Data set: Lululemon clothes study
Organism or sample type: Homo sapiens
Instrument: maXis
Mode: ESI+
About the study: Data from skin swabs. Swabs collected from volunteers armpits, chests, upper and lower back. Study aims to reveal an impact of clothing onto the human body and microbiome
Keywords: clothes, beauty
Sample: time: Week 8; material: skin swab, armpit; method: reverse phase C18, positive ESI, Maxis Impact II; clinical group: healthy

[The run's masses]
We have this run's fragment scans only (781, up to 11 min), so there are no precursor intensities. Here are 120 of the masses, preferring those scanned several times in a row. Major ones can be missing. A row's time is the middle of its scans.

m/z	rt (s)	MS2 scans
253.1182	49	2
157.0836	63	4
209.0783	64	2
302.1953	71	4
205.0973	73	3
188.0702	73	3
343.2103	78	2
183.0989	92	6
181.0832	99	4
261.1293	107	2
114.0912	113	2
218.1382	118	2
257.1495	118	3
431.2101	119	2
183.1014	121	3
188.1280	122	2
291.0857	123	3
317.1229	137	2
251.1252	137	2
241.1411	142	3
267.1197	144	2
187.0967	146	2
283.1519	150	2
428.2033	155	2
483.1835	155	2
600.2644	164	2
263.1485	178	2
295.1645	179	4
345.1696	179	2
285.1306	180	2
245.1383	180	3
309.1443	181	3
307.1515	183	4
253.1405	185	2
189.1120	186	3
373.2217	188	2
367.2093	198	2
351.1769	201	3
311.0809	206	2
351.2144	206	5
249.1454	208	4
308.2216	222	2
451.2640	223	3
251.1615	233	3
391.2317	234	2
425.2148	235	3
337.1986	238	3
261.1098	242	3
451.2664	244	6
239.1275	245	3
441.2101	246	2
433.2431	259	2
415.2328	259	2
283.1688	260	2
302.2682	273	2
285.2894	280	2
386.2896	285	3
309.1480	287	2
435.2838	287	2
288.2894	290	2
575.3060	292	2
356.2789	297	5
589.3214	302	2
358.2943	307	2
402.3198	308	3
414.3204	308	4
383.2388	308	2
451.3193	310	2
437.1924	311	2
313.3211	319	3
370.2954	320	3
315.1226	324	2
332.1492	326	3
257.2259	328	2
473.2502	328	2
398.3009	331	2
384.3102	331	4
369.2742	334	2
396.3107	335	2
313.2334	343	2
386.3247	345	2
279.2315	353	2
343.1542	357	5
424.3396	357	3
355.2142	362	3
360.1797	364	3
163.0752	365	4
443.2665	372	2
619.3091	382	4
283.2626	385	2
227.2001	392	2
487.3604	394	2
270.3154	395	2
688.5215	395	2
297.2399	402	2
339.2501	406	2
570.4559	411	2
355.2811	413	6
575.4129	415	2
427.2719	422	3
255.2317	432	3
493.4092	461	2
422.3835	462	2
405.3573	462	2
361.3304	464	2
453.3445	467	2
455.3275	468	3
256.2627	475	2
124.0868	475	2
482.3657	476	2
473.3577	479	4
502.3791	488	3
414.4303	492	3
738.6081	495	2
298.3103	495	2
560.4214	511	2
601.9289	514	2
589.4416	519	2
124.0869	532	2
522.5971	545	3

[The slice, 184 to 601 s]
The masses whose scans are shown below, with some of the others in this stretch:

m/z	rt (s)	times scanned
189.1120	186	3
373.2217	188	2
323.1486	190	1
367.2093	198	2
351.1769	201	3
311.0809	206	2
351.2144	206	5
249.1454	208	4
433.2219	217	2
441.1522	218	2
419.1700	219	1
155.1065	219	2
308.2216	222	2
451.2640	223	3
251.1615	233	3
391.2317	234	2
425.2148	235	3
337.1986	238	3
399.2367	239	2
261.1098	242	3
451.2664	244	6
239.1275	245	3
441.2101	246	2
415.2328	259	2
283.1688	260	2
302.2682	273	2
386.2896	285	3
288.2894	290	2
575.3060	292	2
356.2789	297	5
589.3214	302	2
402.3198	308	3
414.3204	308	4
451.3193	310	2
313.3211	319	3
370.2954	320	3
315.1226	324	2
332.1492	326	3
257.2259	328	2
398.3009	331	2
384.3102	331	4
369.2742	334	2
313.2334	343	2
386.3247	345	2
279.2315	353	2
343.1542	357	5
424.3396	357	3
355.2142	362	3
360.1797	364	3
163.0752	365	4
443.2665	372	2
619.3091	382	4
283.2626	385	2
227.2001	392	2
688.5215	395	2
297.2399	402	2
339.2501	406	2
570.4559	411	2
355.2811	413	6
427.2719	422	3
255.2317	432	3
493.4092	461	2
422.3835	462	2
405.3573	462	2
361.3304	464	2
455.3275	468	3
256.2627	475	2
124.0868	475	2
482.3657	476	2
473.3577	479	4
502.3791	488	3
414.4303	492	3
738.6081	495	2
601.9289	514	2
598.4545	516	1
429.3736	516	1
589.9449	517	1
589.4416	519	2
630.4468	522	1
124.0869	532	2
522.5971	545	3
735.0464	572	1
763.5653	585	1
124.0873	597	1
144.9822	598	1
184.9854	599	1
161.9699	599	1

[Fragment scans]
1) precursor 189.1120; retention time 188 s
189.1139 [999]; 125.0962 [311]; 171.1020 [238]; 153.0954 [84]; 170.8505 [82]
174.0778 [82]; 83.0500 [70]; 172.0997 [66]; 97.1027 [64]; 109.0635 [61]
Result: Ion C9H17O4+, likely [M+H]+ of C9H16O4; structure open. Confidence 0.89.
Peak assignments:
- 83.0500 = C5H7O+
- 97.1027 = C7H13+ loss of C2H4O4
- 109.0635 = C7H9O+
- 125.0962 = C8H13O+ loss of CH2O2 + H2O
- 171.1020 = C9H15O3+ loss of H2O
- 189.1139 = C9H17O4+ (precursor)
Chance of each structure for C9H16O4 [M+H]+:
- Azelaic acid, O=C(O)CCCCCCCC(=O)O, p=22%
- not listed, p=78%

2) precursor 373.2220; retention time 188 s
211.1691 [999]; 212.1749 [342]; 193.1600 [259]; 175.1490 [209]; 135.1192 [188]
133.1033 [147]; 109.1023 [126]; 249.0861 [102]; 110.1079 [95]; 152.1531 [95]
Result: Ion C19H33O7+, likely [M+H]+ of C19H32O7; structure open. Confidence 0.83. Class: Fatty Acyls.
Peak assignments:
- 109.1023 = C8H13+
- 175.1490 = C13H19+
- 193.1600 = C13H21O+
- 211.1691 = C13H23O2+

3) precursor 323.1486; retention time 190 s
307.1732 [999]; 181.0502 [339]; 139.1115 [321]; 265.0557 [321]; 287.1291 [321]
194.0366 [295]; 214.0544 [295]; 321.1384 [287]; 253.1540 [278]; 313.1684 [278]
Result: Neutral losses: 2 H2O to 287.1291. No confident formula. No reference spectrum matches.

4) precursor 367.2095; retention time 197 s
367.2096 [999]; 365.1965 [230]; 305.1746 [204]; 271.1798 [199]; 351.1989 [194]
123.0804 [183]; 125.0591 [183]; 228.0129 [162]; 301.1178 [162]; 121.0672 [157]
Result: Composition C18H32NaO6+; not identified further. This ion alone may not settle the call.

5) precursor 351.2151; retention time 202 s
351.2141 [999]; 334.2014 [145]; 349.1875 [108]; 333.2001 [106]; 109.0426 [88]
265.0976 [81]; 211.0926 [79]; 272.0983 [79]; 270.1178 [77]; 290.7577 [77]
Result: Tentative composition C20H31O5+. A better scan would help confirm this.

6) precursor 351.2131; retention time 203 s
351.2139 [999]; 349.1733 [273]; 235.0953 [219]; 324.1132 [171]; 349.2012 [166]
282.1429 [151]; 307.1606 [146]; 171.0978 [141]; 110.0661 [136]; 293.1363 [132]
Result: Tentative composition C20H31O5+. A better scan would help confirm this.

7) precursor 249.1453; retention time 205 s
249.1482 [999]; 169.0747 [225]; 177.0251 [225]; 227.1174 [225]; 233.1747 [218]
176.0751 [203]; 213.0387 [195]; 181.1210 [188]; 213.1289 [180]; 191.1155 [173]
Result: Tentative composition C13H22NaO3+. This ion alone may not settle the call. Some main peaks are unassigned, so the spectrum may be mixed.

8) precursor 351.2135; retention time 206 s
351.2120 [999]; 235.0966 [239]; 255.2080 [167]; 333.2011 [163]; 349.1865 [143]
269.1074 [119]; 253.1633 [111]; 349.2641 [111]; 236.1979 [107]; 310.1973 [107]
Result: Neutral losses: H2O to 333.2011. No confident formula. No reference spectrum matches.

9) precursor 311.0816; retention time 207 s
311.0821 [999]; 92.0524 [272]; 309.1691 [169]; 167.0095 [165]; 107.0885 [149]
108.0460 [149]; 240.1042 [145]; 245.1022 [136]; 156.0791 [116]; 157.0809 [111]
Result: [M+H]+ of C12H14N4O4S; a weak lead is Sulfadimethoxine, COc1cc(NS(=O)(=O)c2ccc(N)cc2)nc(OC)n1 or something close to it.

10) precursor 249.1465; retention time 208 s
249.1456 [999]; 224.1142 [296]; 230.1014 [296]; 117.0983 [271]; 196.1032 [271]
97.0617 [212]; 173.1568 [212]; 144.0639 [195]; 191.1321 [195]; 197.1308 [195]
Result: Tentative composition C13H22NaO3+. This ion alone may not settle the call. Some main peaks are unassigned, so the spectrum may be mixed.

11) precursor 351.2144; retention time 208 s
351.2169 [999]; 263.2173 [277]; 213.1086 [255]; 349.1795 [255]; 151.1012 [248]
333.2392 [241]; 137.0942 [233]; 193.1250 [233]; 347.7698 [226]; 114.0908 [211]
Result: Tentative composition C20H31O5+. A better scan would help confirm this. Some main peaks are unassigned, so the spectrum may be mixed.

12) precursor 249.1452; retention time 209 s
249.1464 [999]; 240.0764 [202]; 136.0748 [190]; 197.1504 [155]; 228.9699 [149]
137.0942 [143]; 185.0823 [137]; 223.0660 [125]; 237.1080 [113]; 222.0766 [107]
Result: Tentative composition C13H22NaO3+. This ion alone may not settle the call.

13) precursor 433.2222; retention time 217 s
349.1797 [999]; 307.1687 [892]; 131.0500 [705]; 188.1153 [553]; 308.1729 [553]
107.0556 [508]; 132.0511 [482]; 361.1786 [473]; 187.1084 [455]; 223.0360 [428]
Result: Composition C24H33O7+; not identified further. A better scan would help confirm this. Some main peaks are unassigned, so the spectrum may be mixed.

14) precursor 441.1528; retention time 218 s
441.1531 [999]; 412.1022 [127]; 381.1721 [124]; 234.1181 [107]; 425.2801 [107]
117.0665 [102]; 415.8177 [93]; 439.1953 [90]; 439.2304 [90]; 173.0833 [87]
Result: Composition C22H26NaO8+; not identified further. This ion alone may not settle the call.

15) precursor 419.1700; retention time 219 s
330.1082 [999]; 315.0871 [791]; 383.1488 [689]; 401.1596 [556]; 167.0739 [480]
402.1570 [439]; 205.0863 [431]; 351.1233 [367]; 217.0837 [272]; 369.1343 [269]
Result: [M+H]+ of C22H26O8; best candidate, uncertain: syringaresinol, COc1cc(C2OCC3C(c4cc(OC)c(O)c(OC)c4)OCC23)cc(OC)c1O. Confidence 0.57. Class: Furanoid lignans.
Peak assignments:
- 205.0863 = C12H13O3+
- 217.0837 = C13H13O3+
- 315.0871 = C17H15O6+
- 351.1233 = C21H19O5+
- 369.1343 = C21H21O6+
- 383.1488 = C22H23O6+ loss of 2 H2O
- 401.1596 = C22H25O7+ loss of H2O
Chance of each structure for C22H26O8 [M+H]+:
- syringaresinol, COc1cc(C2OCC3C(c4cc(OC)c(O)c(OC)c4)OCC23)cc(OC)c1O, p=57%
- not listed, p=43%

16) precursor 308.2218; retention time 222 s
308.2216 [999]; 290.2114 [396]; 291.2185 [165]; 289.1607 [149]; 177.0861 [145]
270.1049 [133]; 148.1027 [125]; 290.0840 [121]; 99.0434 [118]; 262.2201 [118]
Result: Tentative composition C18H30NO3+.

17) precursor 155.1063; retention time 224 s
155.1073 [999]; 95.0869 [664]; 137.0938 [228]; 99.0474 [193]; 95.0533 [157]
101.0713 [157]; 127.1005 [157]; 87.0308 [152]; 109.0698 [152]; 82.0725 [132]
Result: Ion C9H15O2+, likely [M+H]+ of C9H14O2; structure open.

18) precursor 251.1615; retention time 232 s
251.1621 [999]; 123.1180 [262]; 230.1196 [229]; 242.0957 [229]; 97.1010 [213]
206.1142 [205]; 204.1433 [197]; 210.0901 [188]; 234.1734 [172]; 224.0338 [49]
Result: Tentative composition C15H23O3+. A better scan would help confirm this.

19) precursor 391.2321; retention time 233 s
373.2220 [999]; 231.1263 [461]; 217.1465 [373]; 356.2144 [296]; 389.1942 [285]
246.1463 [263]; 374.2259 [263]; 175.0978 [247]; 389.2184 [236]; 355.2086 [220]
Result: Tentative composition C20H33F2O5+. A better scan would help confirm this.

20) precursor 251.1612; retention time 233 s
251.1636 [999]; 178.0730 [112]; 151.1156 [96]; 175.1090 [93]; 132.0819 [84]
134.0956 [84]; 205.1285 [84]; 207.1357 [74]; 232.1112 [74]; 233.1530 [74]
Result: Tentative composition C15H23O3+. A better scan would help confirm this.

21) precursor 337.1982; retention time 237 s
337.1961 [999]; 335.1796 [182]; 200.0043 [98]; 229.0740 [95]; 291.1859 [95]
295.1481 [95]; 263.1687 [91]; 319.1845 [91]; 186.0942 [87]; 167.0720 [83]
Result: Tentative composition C15H25N6O3+. A better scan would help confirm this.

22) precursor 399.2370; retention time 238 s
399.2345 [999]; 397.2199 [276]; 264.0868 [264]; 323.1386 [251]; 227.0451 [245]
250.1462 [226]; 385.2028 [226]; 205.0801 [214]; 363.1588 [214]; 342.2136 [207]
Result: Composition C19H36NaO7+; not identified further. This ion alone may not settle the call. Some main peaks are unassigned, so the spectrum may be mixed.

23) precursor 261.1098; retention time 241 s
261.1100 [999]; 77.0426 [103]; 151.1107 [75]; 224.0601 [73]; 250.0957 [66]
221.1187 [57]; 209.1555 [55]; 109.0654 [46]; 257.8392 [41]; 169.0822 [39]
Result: Composition C13H18NaO4+; not identified further. This ion alone may not settle the call.

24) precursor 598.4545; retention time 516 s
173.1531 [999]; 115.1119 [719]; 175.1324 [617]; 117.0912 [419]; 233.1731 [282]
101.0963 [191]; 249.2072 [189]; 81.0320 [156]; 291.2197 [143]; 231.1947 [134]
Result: Ion C30H64NO10+, likely [M+NH4]+ of C30H60O10; structure open. Confidence 0.73.
Peak assignments:
- 81.0320 = C5H5O+
- 101.0963 = C6H13O+
- 115.1119 = C7H15O+
- 117.0912 = C6H13O2+
- 173.1531 = C10H21O2+
- 175.1324 = C9H19O3+
- 231.1947 = C13H27O3+
- 233.1731 = C12H25O4+
- 249.2072 = C13H29O4+

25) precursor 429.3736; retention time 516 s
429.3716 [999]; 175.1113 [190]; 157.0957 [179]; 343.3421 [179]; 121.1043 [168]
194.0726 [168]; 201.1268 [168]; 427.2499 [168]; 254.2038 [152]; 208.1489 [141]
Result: Tentative composition C29H49O2+. A better scan would help confirm this.

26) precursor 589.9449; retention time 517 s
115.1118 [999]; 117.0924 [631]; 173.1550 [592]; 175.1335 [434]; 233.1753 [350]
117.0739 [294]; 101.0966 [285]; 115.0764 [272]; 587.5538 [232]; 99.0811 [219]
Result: No confident formula. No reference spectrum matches.

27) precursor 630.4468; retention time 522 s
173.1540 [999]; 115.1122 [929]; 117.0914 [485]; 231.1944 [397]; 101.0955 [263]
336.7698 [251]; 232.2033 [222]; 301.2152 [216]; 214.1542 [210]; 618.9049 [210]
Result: Formula candidates: C32H66NNaO7P+ 0.27. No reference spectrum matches.

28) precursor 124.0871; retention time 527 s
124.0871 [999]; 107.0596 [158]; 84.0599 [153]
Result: Ion C6H10N3+, likely [M+H]+ of C6H9N3; structure open. Confidence 0.88.
Peak assignments:
- 107.0596 = C6H7N2+ loss of NH3
- 124.0871 = C6H10N3+ (precursor)
Chance of each structure for C6H9N3 [M+H]+:
- benzene-1,3,5-triamine, Nc1cc(N)cc(N)c1, p=29%
- 2-amino-4,6-dimethylpyrimidine, Cc1cc(C)nc(N)n1, p=7%
- benzene-1,2,4-triamine, Nc1ccc(N)c(N)c1, p=5%
- not listed, p=59%

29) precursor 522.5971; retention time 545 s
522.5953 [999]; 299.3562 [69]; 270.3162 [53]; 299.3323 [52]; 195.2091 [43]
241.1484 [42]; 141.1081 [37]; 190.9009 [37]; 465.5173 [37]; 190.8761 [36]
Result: Tentative composition C36H76N+.

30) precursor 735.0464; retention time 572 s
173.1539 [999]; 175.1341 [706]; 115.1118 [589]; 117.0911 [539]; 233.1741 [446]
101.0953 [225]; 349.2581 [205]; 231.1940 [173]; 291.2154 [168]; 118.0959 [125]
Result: No confident formula. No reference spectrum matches.

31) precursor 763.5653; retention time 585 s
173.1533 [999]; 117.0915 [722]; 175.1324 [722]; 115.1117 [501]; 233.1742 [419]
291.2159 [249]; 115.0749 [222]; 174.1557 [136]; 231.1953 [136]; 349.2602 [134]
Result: No confident formula. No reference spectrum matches.

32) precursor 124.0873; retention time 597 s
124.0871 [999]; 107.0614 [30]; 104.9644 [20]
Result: Ion C6H10N3+, likely [M+H]+ of C6H9N3; structure open. A better scan would help confirm this. Confidence 0.81.
Peak assignments:
- 107.0614 = C6H7N2+ loss of NH3
- 124.0871 = C6H10N3+ (precursor)
Chance of each structure for C6H9N3 [M+H]+:
- benzene-1,3,5-triamine, Nc1cc(N)cc(N)c1, p=28%
- 2-amino-4,6-dimethylpyrimidine, Cc1cc(C)nc(N)n1, p=11%
- benzene-1,2,4-triamine, Nc1ccc(N)c(N)c1, p=10%
- not listed, p=51%

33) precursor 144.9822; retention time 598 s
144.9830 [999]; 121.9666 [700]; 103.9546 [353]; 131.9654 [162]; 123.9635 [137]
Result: Likely inorganic or metal-containing ion. Confidence 0.80.

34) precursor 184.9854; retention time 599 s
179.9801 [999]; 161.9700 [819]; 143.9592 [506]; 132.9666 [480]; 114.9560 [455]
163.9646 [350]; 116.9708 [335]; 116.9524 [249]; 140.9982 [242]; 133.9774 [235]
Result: Likely inorganic or metal-containing ion. Confidence 0.80.

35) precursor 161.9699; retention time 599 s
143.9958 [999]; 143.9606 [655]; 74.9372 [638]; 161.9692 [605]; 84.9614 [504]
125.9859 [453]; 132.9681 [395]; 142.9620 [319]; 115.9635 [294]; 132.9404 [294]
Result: Likely inorganic or metal-containing ion. A better scan would help confirm this. Confidence 0.78.

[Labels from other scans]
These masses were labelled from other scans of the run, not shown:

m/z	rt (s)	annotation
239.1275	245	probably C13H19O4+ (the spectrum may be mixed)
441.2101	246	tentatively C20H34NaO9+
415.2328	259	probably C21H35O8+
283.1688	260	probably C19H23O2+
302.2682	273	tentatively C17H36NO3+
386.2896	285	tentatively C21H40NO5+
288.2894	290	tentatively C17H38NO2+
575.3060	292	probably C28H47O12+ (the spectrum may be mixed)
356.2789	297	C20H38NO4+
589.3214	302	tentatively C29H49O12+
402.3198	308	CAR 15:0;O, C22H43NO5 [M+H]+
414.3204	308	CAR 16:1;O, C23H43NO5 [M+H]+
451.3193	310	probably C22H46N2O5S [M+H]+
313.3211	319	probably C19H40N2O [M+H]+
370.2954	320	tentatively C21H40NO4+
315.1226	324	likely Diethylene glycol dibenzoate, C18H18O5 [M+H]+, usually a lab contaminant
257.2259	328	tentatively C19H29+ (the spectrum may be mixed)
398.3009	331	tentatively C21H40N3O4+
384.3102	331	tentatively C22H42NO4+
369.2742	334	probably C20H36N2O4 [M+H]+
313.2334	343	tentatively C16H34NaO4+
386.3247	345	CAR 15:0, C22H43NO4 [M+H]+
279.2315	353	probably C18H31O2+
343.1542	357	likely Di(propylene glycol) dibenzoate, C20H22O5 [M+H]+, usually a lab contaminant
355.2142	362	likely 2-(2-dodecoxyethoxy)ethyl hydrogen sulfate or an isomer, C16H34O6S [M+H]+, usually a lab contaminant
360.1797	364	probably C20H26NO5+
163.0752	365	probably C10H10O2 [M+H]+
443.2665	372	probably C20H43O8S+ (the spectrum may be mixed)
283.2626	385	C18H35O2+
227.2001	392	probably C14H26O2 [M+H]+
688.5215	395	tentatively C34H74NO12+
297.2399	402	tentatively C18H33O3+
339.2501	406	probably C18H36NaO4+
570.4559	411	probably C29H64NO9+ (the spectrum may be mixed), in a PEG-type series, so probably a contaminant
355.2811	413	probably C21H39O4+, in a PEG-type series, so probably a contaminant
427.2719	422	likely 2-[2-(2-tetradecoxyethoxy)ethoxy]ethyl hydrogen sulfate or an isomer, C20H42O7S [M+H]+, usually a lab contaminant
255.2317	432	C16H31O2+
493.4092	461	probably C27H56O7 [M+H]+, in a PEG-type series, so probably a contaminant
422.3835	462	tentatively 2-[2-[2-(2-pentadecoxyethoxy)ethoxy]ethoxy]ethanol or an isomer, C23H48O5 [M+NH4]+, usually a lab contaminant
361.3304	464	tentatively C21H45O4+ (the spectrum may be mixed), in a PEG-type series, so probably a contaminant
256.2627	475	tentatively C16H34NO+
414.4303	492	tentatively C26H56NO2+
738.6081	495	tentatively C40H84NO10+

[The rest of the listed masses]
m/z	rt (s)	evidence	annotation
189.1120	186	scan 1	probably C9H16O4 [M+H]+
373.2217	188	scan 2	probably C19H32O7 [M+H]+
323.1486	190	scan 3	unknown
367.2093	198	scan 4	probably C18H32NaO6+
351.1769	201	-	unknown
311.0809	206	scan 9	tentatively Sulfadimethoxine or an isomer, C12H14N4O4S [M+H]+, often an added standard
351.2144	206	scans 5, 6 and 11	tentatively C20H31O5+
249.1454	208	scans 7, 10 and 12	tentatively C13H22NaO3+ (the spectrum may be mixed)
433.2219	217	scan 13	probably C24H33O7+ (the spectrum may be mixed)
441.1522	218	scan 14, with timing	probably [M+Na]+ of the molecule that gives 419.1700 (tentatively syringaresinol)
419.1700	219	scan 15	tentatively syringaresinol, C22H26O8 [M+H]+
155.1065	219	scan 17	probably C9H14O2 [M+H]+
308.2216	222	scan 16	tentatively C18H30NO3+
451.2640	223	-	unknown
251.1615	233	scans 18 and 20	tentatively C15H23O3+
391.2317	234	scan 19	tentatively C20H33F2O5+
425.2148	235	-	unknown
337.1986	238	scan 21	tentatively C15H25N6O3+
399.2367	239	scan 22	probably C19H36NaO7+ (the spectrum may be mixed)
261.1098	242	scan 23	probably C13H18NaO4+
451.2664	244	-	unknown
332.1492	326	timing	probably [M+NH4]+ of the molecule that gives 315.1226 (likely Diethylene glycol dibenzoate), usually a lab contaminant
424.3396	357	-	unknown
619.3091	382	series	probably a PEG-type polymer or detergent, in a series with steps of C2H4O
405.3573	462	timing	probably [M+H]+ of the molecule that gives 422.3835 (C23H48O5), usually a lab contaminant
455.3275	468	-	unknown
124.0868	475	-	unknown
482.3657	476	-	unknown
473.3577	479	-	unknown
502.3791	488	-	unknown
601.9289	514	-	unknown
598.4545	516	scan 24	probably C30H60O10 [M+NH4]+
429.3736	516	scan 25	tentatively C29H49O2+
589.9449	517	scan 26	unknown
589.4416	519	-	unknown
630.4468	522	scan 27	unknown
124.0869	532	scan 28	probably C6H9N3 [M+H]+
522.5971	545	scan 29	tentatively C36H76N+
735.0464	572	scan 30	unknown
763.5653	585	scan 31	unknown
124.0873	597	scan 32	probably C6H9N3 [M+H]+
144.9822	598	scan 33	probably an inorganic or metal-containing ion
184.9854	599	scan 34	probably an inorganic or metal-containing ion
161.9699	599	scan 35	probably an inorganic or metal-containing ion

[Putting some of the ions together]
- At 219 s, 2 masses probably come from one molecule, tentatively syringaresinol (C22H26O8): 419.1700 [M+H]+ and 441.1522 [M+Na]+.
- At 324 s, 2 masses probably come from one molecule, likely Diethylene glycol dibenzoate (C18H18O5), usually a lab contaminant: 315.1226 [M+H]+ and 332.1492 [M+NH4]+.
- At 462 s, 2 masses probably come from one molecule, tentatively 2-[2-[2-(2-pentadecoxyethoxy)ethoxy]ethoxy]ethanol or an isomer (C23H48O5), usually a lab contaminant: 422.3835 [M+NH4]+ and 405.3573 [M+H]+.